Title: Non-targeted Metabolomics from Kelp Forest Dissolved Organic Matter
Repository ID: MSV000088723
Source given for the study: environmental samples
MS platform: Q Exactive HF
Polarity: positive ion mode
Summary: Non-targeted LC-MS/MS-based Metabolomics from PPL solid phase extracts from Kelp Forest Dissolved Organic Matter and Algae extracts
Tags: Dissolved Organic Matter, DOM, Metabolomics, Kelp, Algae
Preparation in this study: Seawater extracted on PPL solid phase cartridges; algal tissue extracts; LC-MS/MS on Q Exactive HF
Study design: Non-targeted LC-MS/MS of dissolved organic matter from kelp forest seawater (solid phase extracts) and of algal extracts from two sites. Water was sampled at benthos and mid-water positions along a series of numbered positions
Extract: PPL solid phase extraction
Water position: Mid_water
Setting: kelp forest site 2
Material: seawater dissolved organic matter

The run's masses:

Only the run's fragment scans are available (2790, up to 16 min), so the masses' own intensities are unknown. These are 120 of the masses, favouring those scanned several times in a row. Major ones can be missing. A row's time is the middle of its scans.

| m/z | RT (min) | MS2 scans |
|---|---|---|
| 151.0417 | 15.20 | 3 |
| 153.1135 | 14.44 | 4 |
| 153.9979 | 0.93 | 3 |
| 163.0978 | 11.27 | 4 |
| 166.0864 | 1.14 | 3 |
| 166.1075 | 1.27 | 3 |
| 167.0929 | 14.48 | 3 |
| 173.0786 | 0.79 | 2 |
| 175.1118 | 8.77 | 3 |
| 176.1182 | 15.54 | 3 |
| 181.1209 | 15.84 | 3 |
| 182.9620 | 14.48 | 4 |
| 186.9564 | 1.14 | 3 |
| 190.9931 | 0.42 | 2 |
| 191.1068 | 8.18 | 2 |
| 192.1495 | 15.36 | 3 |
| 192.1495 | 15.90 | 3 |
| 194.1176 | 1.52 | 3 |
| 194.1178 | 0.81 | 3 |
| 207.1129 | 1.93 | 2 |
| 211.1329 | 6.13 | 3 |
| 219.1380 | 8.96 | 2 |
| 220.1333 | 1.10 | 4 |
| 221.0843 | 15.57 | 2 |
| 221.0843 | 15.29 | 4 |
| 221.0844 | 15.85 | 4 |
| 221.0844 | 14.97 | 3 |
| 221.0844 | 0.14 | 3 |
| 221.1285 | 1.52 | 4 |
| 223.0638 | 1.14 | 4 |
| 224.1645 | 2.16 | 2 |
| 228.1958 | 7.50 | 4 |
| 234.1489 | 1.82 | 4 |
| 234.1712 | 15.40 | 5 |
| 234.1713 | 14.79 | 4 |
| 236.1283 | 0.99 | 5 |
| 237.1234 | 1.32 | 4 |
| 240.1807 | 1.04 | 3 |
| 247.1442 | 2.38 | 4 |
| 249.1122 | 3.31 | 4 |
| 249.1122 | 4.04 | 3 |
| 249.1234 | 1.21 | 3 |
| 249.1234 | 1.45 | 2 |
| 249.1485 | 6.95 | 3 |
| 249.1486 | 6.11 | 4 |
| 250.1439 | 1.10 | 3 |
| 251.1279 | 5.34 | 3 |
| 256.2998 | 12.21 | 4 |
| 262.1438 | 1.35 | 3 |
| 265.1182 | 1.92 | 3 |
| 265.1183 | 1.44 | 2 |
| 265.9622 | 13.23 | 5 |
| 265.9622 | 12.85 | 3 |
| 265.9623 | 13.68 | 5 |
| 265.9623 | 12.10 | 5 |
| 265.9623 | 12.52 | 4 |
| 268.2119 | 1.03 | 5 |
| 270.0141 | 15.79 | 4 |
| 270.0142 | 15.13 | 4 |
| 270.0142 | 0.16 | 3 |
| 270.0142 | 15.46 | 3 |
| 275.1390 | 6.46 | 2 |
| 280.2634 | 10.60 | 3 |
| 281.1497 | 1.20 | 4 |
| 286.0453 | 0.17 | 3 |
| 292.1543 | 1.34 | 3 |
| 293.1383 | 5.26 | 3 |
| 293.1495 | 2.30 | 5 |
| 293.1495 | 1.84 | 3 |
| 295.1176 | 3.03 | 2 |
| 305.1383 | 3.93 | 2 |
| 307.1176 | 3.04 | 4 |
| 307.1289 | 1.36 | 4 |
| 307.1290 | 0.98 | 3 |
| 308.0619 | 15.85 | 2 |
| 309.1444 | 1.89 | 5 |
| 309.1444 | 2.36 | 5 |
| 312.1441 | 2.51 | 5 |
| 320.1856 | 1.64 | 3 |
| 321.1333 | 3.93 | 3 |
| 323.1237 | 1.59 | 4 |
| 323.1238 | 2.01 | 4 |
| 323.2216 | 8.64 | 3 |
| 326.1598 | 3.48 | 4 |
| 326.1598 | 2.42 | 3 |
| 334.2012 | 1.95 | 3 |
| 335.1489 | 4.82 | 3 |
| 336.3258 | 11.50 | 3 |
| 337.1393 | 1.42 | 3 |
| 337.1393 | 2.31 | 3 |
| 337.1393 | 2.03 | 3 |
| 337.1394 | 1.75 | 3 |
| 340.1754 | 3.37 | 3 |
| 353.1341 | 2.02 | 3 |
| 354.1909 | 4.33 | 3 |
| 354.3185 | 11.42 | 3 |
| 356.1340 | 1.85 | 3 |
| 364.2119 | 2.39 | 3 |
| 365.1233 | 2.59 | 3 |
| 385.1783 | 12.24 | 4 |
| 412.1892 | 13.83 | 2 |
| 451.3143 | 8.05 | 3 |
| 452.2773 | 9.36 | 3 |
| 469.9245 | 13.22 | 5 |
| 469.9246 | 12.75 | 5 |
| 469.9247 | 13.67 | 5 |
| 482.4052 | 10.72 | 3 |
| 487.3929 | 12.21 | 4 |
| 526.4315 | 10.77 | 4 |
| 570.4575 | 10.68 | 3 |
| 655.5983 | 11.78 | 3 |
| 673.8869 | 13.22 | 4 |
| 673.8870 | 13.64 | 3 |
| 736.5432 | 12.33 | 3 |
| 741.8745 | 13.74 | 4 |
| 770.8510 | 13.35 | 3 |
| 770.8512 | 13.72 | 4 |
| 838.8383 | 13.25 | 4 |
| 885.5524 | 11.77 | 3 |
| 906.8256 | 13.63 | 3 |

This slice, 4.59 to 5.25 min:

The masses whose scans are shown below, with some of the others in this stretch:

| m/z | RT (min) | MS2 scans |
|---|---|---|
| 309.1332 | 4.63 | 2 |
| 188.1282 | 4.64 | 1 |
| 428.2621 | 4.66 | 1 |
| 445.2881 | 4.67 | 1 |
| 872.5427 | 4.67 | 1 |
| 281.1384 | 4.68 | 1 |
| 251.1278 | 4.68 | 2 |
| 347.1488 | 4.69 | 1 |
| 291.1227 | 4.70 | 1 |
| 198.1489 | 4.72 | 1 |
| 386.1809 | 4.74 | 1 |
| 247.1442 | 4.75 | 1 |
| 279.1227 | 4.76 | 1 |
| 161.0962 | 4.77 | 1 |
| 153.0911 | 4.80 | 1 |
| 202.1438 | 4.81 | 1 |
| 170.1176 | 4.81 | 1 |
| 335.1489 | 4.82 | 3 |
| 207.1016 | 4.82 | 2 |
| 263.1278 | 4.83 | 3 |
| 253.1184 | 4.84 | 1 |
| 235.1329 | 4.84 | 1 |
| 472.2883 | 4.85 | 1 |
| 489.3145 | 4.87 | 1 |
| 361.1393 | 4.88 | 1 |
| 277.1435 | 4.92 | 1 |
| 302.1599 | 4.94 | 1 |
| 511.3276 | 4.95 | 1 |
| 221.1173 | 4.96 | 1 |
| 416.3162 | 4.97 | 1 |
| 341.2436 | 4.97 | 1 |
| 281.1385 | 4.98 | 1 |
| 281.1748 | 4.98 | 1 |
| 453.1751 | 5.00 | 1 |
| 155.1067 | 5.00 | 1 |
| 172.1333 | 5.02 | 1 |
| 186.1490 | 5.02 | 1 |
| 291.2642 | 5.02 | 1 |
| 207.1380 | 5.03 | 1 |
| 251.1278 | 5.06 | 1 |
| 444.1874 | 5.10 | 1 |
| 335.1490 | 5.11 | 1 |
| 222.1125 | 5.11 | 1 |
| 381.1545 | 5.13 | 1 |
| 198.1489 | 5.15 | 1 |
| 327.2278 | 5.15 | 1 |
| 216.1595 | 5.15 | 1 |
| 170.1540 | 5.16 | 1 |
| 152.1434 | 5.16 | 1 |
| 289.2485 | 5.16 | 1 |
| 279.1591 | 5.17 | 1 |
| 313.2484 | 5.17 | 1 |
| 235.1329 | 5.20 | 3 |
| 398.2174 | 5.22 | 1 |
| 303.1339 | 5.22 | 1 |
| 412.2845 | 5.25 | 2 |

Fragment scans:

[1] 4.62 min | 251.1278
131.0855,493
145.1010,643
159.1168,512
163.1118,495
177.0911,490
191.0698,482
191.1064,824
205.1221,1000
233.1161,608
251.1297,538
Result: C14H19O4+; most likely C14H18O4 as [M+H]+. No structure assigned. Confidence 0.81.
Assigned peaks:
  251.1297 C14H19O4+ (precursor)
  205.1221 C13H17O2+ (CH2O2 lost)
  191.1064 C12H15O2+ (C2H4O2 lost)
  177.0911 C11H13O2+ (C3H6O2 lost)
  163.1118 C11H15O+ (C3H4O3 lost)
  159.1168 C12H15+ (C2H4O4 lost)
  145.1010 C11H13+ (C3H6O4 lost)
  131.0855 C10H11+ (C4H8O4 lost)

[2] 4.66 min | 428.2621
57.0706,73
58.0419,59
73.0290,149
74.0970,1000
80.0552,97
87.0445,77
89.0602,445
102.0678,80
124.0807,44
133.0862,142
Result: By mass alone: 133.0862 C6H13O3+, 89.0602 C4H9O2+, 87.0445 C4H7O2+, 74.0970 C4H12N+, 73.0290 C3H5O2+. Often a marker: 89.0602 (polyethylene glycol unit); isomers are possible. Formula candidates: C20H39NNaO7+, score 0.16.

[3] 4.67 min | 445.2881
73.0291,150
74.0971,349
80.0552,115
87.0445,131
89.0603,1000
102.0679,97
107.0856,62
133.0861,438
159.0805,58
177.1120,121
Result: By mass alone: 159.0805 C11H11O+, 133.0861 C6H13O3+, 107.0856 C8H11+, 89.0603 C4H9O2+, 87.0445 C4H7O2+, 74.0971 C4H12N+, 73.0291 C3H5O2+. Often a marker: 133.0861 (polyethylene glycol unit), 89.0603 (polyethylene glycol unit); isomers are possible.

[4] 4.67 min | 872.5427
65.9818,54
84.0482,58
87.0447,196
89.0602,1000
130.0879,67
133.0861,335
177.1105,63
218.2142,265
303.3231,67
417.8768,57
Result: [M+NH4]+ of C38H78O20, probably OCCOCCOCCOCCOCCOCCOCCOCCOCCOCCOCCOCCOCCOCCOCCOCCOCCOCCOCCO. Confidence 0.71. Likely class: Organooxygen compounds.
Assigned peaks:
  133.0861 C6H13O3+ from *CCOCCOCCO
  89.0602 C4H9O2+ from *CCOCCO
  87.0447 C4H7O2+
Possible structures for C38H78O20 [M+NH4]+ (probability):
  0.71 OCCOCCOCCOCCOCCOCCOCCOCCOCCOCCOCCOCCOCCOCCOCCOCCOCCOCCOCCO
  0.29 other

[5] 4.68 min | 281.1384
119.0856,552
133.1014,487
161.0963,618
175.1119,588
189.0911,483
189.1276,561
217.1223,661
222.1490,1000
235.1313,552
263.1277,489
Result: C15H21O5+; most likely C15H20O5 as [M+H]+. No structure assigned. Confidence 0.91.
Assigned peaks:
  263.1277 C15H19O4+ (H2O lost)
  217.1223 C14H17O2+ (CH2O2 + H2O lost)
  189.1276 C13H17O+ (C2H4O4 lost)
  189.0911 C12H13O2+ (C3H8O3 lost)
  175.1119 C12H15O+ (C3H6O4 lost)
  161.0963 C11H13O+ (C4H8O4 lost)
  133.1014 C10H13+ (C5H8O5 lost)
  119.0856 C9H11+ (C6H10O5 lost)

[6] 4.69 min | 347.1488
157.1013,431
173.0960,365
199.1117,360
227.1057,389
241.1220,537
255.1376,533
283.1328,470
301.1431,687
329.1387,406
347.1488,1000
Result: C19H23O6+; most likely C19H22O6 as [M+H]+. No structure assigned. Confidence 0.81.
Assigned peaks:
  347.1488 C19H23O6+ (precursor)
  329.1387 C19H21O5+ (H2O lost)
  283.1328 C18H19O3+ (CH2O2 + H2O lost)
  241.1220 C16H17O2+ (C3H6O4 lost)
  199.1117 C14H15O+ (C5H8O5 lost)
  173.0960 C12H13O+ (C7H10O5 lost)
  157.1013 C12H13+ (C7H10O6 lost)

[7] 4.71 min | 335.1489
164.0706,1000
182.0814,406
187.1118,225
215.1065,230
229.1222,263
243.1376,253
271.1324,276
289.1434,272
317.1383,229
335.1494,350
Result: C18H23O6+; most likely C18H22O6 as [M+H]+. No structure assigned. Confidence 0.76.
Assigned peaks:
  335.1494 C18H23O6+ (precursor)
  317.1383 C18H21O5+ (H2O lost)
  289.1434 C17H21O4+ (CH2O2 lost)
  229.1222 C15H17O2+ (C3H6O4 lost)
  215.1065 C14H15O2+ (C4H8O4 lost)
  187.1118 C13H15O+ (C5H8O5 lost)

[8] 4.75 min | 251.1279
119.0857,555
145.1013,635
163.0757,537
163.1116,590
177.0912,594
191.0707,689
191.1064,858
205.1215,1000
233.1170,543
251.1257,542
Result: Neutral losses: H2O to 233.1170, C2H4O2 to 191.1064, C5H8O4 to 119.0857. By mass alone: 145.1013 C11H13+, 119.0857 C9H11+.

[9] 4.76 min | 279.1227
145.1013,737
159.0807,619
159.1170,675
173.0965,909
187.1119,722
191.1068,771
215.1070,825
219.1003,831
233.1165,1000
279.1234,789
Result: The ion is C15H19O5+. Confidence 1.00.
Assigned peaks:
  279.1234 C15H19O5+ (precursor)
  215.1070 C14H15O2+ (CH2O2 + H2O lost)
  191.1068 C12H15O2+ (C3H4O3 lost)
  187.1119 C13H15O+ (C2H4O4 lost)
  173.0965 C12H13O+ (C3H6O4 lost)
  159.1170 C12H15+ (C3H4O5 lost)
  159.0807 C11H11O+ (C4H8O4 lost)
  145.1013 C11H13+ (C4H6O5 lost)

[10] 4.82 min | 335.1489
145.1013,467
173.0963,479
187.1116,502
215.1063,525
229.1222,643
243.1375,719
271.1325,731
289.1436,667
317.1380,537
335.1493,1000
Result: C18H23O6+; most likely C18H22O6 as [M+H]+. No structure assigned. Confidence 0.84.
Assigned peaks:
  335.1493 C18H23O6+ (precursor)
  289.1436 C17H21O4+ (CH2O2 lost)
  229.1222 C15H17O2+ (C3H6O4 lost)
  187.1116 C13H15O+ (C5H8O5 lost)
  173.0963 C12H13O+ (C6H10O5 lost)
  145.1013 C11H13+ (C7H10O6 lost)

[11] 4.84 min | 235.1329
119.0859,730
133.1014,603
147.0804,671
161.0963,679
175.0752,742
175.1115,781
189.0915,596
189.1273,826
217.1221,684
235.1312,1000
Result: Neutral losses: H2O to 217.1221, CH2O2 to 189.1273, C2H6O to 189.0915, C2H4O2 to 175.1115. By mass alone: 161.0963 C11H13O+, 147.0804 C10H11O+, 133.1014 C10H13+, 119.0859 C9H11+.

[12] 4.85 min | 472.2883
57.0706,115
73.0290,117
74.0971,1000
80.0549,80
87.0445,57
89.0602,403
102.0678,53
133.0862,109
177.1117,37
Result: By mass alone: 133.0862 C6H13O3+, 89.0602 C4H9O2+, 87.0445 C4H7O2+, 74.0971 C4H12N+, 73.0290 C3H5O2+. Often a marker: 89.0602 (polyethylene glycol unit); isomers are possible. Formula candidates: C22H43NNaO8+, score 0.09.

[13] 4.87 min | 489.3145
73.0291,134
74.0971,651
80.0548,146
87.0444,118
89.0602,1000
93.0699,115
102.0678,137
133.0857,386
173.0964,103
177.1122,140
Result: By mass alone: 93.0699 C7H9+, 89.0602 C4H9O2+, 87.0444 C4H7O2+, 74.0971 C4H12N+, 73.0291 C3H5O2+. Often a marker: 89.0602 (polyethylene glycol unit); isomers are possible.

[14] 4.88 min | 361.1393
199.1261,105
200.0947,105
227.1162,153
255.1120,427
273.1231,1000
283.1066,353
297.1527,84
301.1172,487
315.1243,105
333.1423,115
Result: Unknown.

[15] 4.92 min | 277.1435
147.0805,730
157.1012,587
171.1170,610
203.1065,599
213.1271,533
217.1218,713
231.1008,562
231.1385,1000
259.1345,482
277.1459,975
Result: Neutral losses: H2O to 259.1345, CH2O2 to 231.1385, CH2O2 + H2O to 213.1271. By mass alone: 171.1170 C13H15+, 157.1012 C12H13+, 147.0805 C10H11O+.

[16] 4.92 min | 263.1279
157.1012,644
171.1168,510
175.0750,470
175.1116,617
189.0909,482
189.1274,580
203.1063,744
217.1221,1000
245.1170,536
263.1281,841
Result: Neutral losses: H2O to 245.1170, CH2O2 to 217.1221, C2H4O2 to 203.1063, C2H2O3 to 189.1274. By mass alone: 157.1012 C12H13+.

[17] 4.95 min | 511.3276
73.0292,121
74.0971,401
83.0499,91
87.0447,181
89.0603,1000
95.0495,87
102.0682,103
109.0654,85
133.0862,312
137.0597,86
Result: By mass alone: 133.0862 C6H13O3+, 109.0654 C7H9O+, 95.0495 C6H7O+, 89.0603 C4H9O2+, 87.0447 C4H7O2+, 74.0971 C4H12N+. Often a marker: 133.0862 (polyethylene glycol unit), 89.0603 (polyethylene glycol unit); isomers are possible.

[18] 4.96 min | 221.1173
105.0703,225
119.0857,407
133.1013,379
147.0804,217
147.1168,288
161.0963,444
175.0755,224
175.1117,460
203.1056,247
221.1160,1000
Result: Neutral losses: CH2O2 to 175.1117, C2H6O to 175.0755, C2H4O2 to 161.0963, C2H2O3 to 147.1168. By mass alone: 161.0963 C11H13O+, 147.1168 C11H15+, 147.0804 C10H11O+, 133.1013 C10H13+, 119.0857 C9H11+, 105.0703 C8H9+.

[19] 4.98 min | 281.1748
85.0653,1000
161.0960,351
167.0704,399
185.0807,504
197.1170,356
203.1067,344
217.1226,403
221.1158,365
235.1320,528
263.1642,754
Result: C16H25O4+; most likely C16H24O4 as [M+H]+. No structure assigned. Confidence 0.84.
Assigned peaks:
  263.1642 C16H23O3+ (H2O lost)
  217.1226 C14H17O2+
  203.1067 C13H15O2+
  197.1170 C11H17O3+ (C5H8O lost)
  185.0807 C9H13O4+ (C7H12 lost)
  167.0704 C9H11O3+ (C7H14O lost)
  161.0960 C11H13O+ (C5H12O3 lost)
  85.0653 C5H9O+ (C11H16O3 lost)

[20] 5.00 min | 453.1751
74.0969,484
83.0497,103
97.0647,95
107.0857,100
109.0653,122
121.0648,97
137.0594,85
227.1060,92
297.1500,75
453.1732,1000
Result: By mass alone: 121.0648 C8H9O+, 109.0653 C7H9O+, 107.0857 C8H11+, 97.0647 C6H9O+, 83.0497 C5H7O+, 74.0969 C4H12N+.

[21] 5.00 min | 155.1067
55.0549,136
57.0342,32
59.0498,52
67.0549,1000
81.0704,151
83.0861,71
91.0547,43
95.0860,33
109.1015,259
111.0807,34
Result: C9H15O2+; most likely C9H14O2 as [M+H]+. No structure assigned. Confidence 0.83.
Assigned peaks:
  109.1015 C8H13+ (CH2O2 lost)
  91.0547 C7H7+
  83.0861 C6H11+ (C3H4O2 lost)
  81.0704 C6H9+ (C3H6O2 lost)
  67.0549 C5H7+ (C4H8O2 lost)
  59.0498 C3H7O+ (C6H8O lost)
  55.0549 C4H7+ (C5H8O2 lost)

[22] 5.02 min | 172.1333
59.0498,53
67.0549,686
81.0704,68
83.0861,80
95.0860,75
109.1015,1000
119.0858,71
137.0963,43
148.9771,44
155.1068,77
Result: Elutes with scan 21, and the two masses fit one molecule, C9H14O2, as [M+H]+ there and [M+NH4]+ here. So this ion is probably C9H18NO2+.
Assigned peaks:
  155.1068 C9H15O2+ (NH3 lost)
  137.0963 C9H13O+ (H2O + NH3 lost)
  119.0858 C9H11+ (2 H2O + NH3 lost)
  109.1015 C8H13+ (CH5NO2 lost)
  95.0860 C7H11+ (C2H7NO2 lost)
  83.0861 C6H11+ (C3H7NO2 lost)
  81.0704 C6H9+ (C3H9NO2 lost)
  67.0549 C5H7+ (C4H11NO2 lost)
  59.0498 C3H7O+ (C6H11NO lost)

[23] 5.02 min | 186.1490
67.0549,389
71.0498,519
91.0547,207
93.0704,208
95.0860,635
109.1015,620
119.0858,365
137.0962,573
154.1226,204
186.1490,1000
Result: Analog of gabapentin (NCC1(CC(=O)O)CCCCC1); mass difference +14.0157, +CH2. So [M+H]+ of C10H19NO2. Treat the relationship as a lead only.
Assigned peaks:
  186.1490 C10H20NO2+ (precursor)
  154.1226 C9H16NO+ (CH4O lost)
  137.0962 C9H13O+
  119.0858 C9H11+
  109.1015 C8H13+ (C2H7NO2 lost)
  95.0860 C7H11+ (C3H9NO2 lost)
  93.0704 C7H9+
  91.0547 C7H7+
  71.0498 C4H7O+ (C6H13NO lost)
  67.0549 C5H7+ (C5H13NO2 lost)

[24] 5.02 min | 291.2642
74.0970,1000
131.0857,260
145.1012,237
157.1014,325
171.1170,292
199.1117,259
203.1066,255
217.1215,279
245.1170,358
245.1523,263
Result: By mass alone: 74.0970 C4H12N+.

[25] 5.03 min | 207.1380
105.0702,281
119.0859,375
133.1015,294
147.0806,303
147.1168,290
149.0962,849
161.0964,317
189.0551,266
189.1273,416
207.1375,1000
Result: C13H19O2+; most likely C13H18O2 as [M+H]+. No structure assigned. Confidence 0.77.
Assigned peaks:
  207.1375 C13H19O2+ (precursor)
  189.1273 C13H17O+ (H2O lost)
  161.0964 C11H13O+ (C2H6O lost)
  149.0962 C10H13O+ (C3H6O lost)
  147.1168 C11H15+ (C2H4O2 lost)
  147.0806 C10H11O+ (C3H8O lost)
  133.1015 C10H13+ (C3H6O2 lost)
  119.0859 C9H11+ (C4H8O2 lost)
  105.0702 C8H9+ (C5H10O2 lost)
Possible structures for C13H18O2 [M+H]+ (probability):
  0.07 4-Oxo-b-ionone, CC(=O)C=CC1=C(C)C(=O)CCC1(C)C
  0.06 CC1=CCC2(O1)C(C)=CC(=O)CC2(C)C
  0.05 3,5,5-trimethyl-4-[(E)-3-oxobut-1-enyl]cyclohex-3-en-1-one, CC(=O)C=CC1=C(C)CC(=O)CC1(C)C
  0.82 other

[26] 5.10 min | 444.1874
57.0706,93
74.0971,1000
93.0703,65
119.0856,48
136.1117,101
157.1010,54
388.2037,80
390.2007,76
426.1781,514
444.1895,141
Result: Neutral losses: H2O to 426.1781. By mass alone: 93.0703 C7H9+, 74.0971 C4H12N+.

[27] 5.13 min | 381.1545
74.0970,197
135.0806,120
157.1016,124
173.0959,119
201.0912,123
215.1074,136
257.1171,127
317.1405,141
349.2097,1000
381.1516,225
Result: C19H25O8+; most likely C19H24O8 as [M+H]+. No structure assigned. Confidence 0.91.
Assigned peaks:
  381.1516 C19H25O8+ (precursor)
  257.1171 C16H17O3+ (C3H8O5 lost)
  215.1074 C14H15O2+ (C5H10O6 lost)
  201.0912 C13H13O2+ (C6H12O6 lost)
  173.0959 C12H13O+
  157.1016 C12H13+
  135.0806 C9H11O+

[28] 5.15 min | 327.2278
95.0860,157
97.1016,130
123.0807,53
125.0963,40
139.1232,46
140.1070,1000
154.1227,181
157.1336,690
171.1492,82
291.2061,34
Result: The ion is C17H31N2O4+. Confidence 0.99.
Assigned peaks:
  171.1492 C9H19N2O+ (C8H12O3 lost)
  157.1336 C8H17N2O+ (C9H14O3 lost)
  154.1227 C9H16NO+ (C8H15NO3 lost)
  140.1070 C8H14NO+ (C9H17NO3 lost)
  139.1232 C8H15N2+ (C9H16O4 lost)
  125.0963 C8H13O+
  123.0807 C8H11O+
  97.1016 C7H13+
  95.0860 C7H11+

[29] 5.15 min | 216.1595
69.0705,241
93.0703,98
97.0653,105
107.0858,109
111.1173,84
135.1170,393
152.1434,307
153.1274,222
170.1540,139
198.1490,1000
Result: Level 3: related to the [M+H]+ ion of a known compound, CCCC(C)CC(CN)CC(=O)O, with +CO (+27.9949 Da). Ion C11H22NO3+, neutral C11H21NO3. The formula is firmer than the structure.
Assigned peaks:
  198.1490 C11H20NO2+ (H2O lost)
  170.1540 C10H20NO+ (CH2O2 lost)
  153.1274 C10H17O+ (CH5NO2 lost)
  152.1434 C10H18N+ (CH2O2 + H2O lost)
  135.1170 C10H15+
  111.1173 C8H15+ (C3H7NO3 lost)
  107.0858 C8H11+
  97.0653 C6H9O+ (C5H13NO2 lost)
  93.0703 C7H9+
  69.0705 C5H9+ (C6H13NO3 lost)

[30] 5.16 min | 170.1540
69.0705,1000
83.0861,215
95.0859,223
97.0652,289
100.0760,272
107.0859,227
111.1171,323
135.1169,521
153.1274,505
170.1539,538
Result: The ion is C10H20NO+. Confidence 1.00.
Assigned peaks:
  170.1539 C10H20NO+ (precursor)
  153.1274 C10H17O+ (NH3 lost)
  135.1169 C10H15+ (H2O + NH3 lost)
  111.1171 C8H15+ (C2H5NO lost)
  107.0859 C8H11+
  100.0760 C5H10NO+ (C5H10 lost)
  97.0652 C6H9O+ (C4H11N lost)
  95.0859 C7H11+ (C3H9NO lost)
  83.0861 C6H11+ (C4H9NO lost)
  69.0705 C5H9+ (C5H11NO lost)

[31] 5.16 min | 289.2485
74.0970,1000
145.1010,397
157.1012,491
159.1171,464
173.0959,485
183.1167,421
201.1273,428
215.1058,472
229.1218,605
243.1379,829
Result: Best ion formula, uncertain: C15H33N2O3+. This spectrum alone may not be enough to confirm it. Much of the strong signal is not assigned to this ion.

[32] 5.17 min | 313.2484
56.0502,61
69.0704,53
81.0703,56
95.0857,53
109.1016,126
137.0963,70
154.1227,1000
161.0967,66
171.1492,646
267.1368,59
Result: Best ion formula, uncertain: C17H33N2O3+. Confidence 0.66.
Assigned peaks:
  171.1492 C9H19N2O+ (C8H14O2 lost)
  161.0967 C11H13O+
  154.1227 C9H16NO+ (C8H17NO2 lost)
  137.0963 C9H13O+ (C8H20N2O2 lost)
  109.1016 C8H13+
  95.0857 C7H11+
  81.0703 C6H9+
  69.0704 C5H9+
  56.0502 C3H6N+

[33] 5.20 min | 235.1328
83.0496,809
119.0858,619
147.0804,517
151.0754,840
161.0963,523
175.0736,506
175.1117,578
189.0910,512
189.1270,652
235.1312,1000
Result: Neutral losses: CH2O2 to 189.1270, C2H6O to 189.0910, C2H4O2 to 175.1117. By mass alone: 161.0963 C11H13O+, 147.0804 C10H11O+, 119.0858 C9H11+, 83.0496 C5H7O+.

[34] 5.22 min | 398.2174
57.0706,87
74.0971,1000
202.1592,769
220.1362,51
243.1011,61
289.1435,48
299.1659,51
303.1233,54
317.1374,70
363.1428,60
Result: Formula candidates: C20H32NO7+, score 0.71. If C20H32NO7+: peaks explained: 303.1233 C17H19O5+, 299.1659 C19H23O3+, 289.1435 C17H21O4+, 202.1592 C14H20N+, 57.0706 C4H9+.

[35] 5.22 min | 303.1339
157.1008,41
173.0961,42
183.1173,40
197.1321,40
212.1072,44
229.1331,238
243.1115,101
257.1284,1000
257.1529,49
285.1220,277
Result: C16H19N2O4+; most likely C16H18N2O4 as [M+H]+. No structure assigned. Confidence 0.92.
Assigned peaks:
  257.1284 C15H17N2O2+ (CH2O2 lost)
  212.1072 C14H14NO+ (C2H5NO3 lost)
  183.1173 C14H15+ (C2H4N2O4 lost)
  173.0961 C12H13O+ (C4H6N2O3 lost)
  157.1008 C12H13+ (C4H6N2O4 lost)
Possible structures for C16H18N2O4 [M+H]+ (probability):
  0.10 C=CC1=C(C)C(=CC2=C(C)C(CCC(=O)O)C(=O)N2)NC1=O
  0.05 C=CC1=C(C)C(=O)NC1=CC1=C(C)C(CCC(=O)O)C(=O)N1
  0.85 other

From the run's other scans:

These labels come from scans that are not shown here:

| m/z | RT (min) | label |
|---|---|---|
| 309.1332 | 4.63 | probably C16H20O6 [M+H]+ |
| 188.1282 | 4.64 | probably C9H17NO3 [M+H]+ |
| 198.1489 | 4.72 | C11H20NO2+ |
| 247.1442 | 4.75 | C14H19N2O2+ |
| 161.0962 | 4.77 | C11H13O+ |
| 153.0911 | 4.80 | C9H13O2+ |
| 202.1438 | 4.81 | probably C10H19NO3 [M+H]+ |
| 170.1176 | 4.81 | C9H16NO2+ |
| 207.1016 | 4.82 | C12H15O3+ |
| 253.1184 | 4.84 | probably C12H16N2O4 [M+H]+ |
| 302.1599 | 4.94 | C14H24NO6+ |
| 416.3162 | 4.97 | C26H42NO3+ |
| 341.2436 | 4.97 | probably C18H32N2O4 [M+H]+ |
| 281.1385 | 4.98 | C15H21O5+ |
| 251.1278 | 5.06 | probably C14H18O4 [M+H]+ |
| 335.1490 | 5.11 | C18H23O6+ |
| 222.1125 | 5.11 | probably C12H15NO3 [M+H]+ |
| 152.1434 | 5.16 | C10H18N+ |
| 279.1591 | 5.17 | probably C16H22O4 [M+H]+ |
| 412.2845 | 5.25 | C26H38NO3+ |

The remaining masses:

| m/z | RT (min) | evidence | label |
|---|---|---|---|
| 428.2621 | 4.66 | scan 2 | no label |
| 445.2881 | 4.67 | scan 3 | no label |
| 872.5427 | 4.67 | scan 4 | likely OCCOCCOCCOCCOCCOCCOCCOCCOCCOCCOCCOCCOCCOCCOCCOCCOCCOCCOCCO, C38H78O20 [M+NH4]+, usually a lab contaminant |
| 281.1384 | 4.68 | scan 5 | probably C15H20O5 [M+H]+ |
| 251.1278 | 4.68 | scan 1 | probably C14H18O4 [M+H]+ |
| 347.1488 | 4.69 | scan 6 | probably C19H22O6 [M+H]+ |
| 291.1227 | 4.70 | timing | probably [M+H-H2O]+ of the molecule that gives 309.1332 (C16H20O6) |
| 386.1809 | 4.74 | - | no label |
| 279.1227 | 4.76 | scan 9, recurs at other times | C15H19O5+ (perhaps background, or a peak's tail) |
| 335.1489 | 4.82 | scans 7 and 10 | probably C18H22O6 [M+H]+ |
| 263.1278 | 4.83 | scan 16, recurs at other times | no label (perhaps background, or a peak's tail) |
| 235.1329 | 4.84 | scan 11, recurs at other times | no label (perhaps background, or a peak's tail) |
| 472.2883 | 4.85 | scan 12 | no label |
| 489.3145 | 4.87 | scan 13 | no label |
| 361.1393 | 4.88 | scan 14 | no label |
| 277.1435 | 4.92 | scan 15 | no label |
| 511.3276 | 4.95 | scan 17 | no label |
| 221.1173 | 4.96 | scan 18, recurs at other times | no label (perhaps background, or a peak's tail) |
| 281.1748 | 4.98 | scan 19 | probably C16H24O4 [M+H]+ |
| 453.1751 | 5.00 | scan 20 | no label |
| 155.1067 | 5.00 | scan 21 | probably C9H14O2 [M+H]+ |
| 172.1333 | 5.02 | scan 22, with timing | probably [M+NH4]+ of the molecule that gives 155.1067 (C9H14O2) |
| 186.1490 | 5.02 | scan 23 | probably C10H19NO2 [M+H]+ |
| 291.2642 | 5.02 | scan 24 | no label |
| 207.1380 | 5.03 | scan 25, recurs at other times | probably C13H18O2 [M+H]+ (perhaps background, or a peak's tail) |
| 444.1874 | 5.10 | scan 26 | no label |
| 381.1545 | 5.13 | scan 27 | probably C19H24O8 [M+H]+ |
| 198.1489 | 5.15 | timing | probably [M+H-H2O]+ of the molecule that gives 216.1595 (C11H21NO3) |
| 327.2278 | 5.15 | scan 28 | C17H31N2O4+ |
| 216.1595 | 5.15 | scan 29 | probably C11H21NO3 [M+H]+ |
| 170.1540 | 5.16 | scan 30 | C10H20NO+ |
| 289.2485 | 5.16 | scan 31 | tentatively C15H33N2O3+ (the spectrum may be mixed) |
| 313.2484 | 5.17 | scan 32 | tentatively C17H33N2O3+ |
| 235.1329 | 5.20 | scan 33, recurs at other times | no label (perhaps background, or a peak's tail) |
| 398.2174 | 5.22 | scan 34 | no label |
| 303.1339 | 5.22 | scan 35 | probably C16H18N2O4 [M+H]+ |

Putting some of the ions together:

- At 4.63 min, 2 masses probably come from one molecule, C16H20O6: 309.1332 [M+H]+ and 291.1227 [M+H-H2O]+.
- At 5.00 min, 2 masses probably come from one molecule, C9H14O2: 155.1067 [M+H]+ and 172.1333 [M+NH4]+.
- At 5.15 min, 2 masses probably come from one molecule, C11H21NO3: 216.1595 [M+H]+ and 198.1489 [M+H-H2O]+.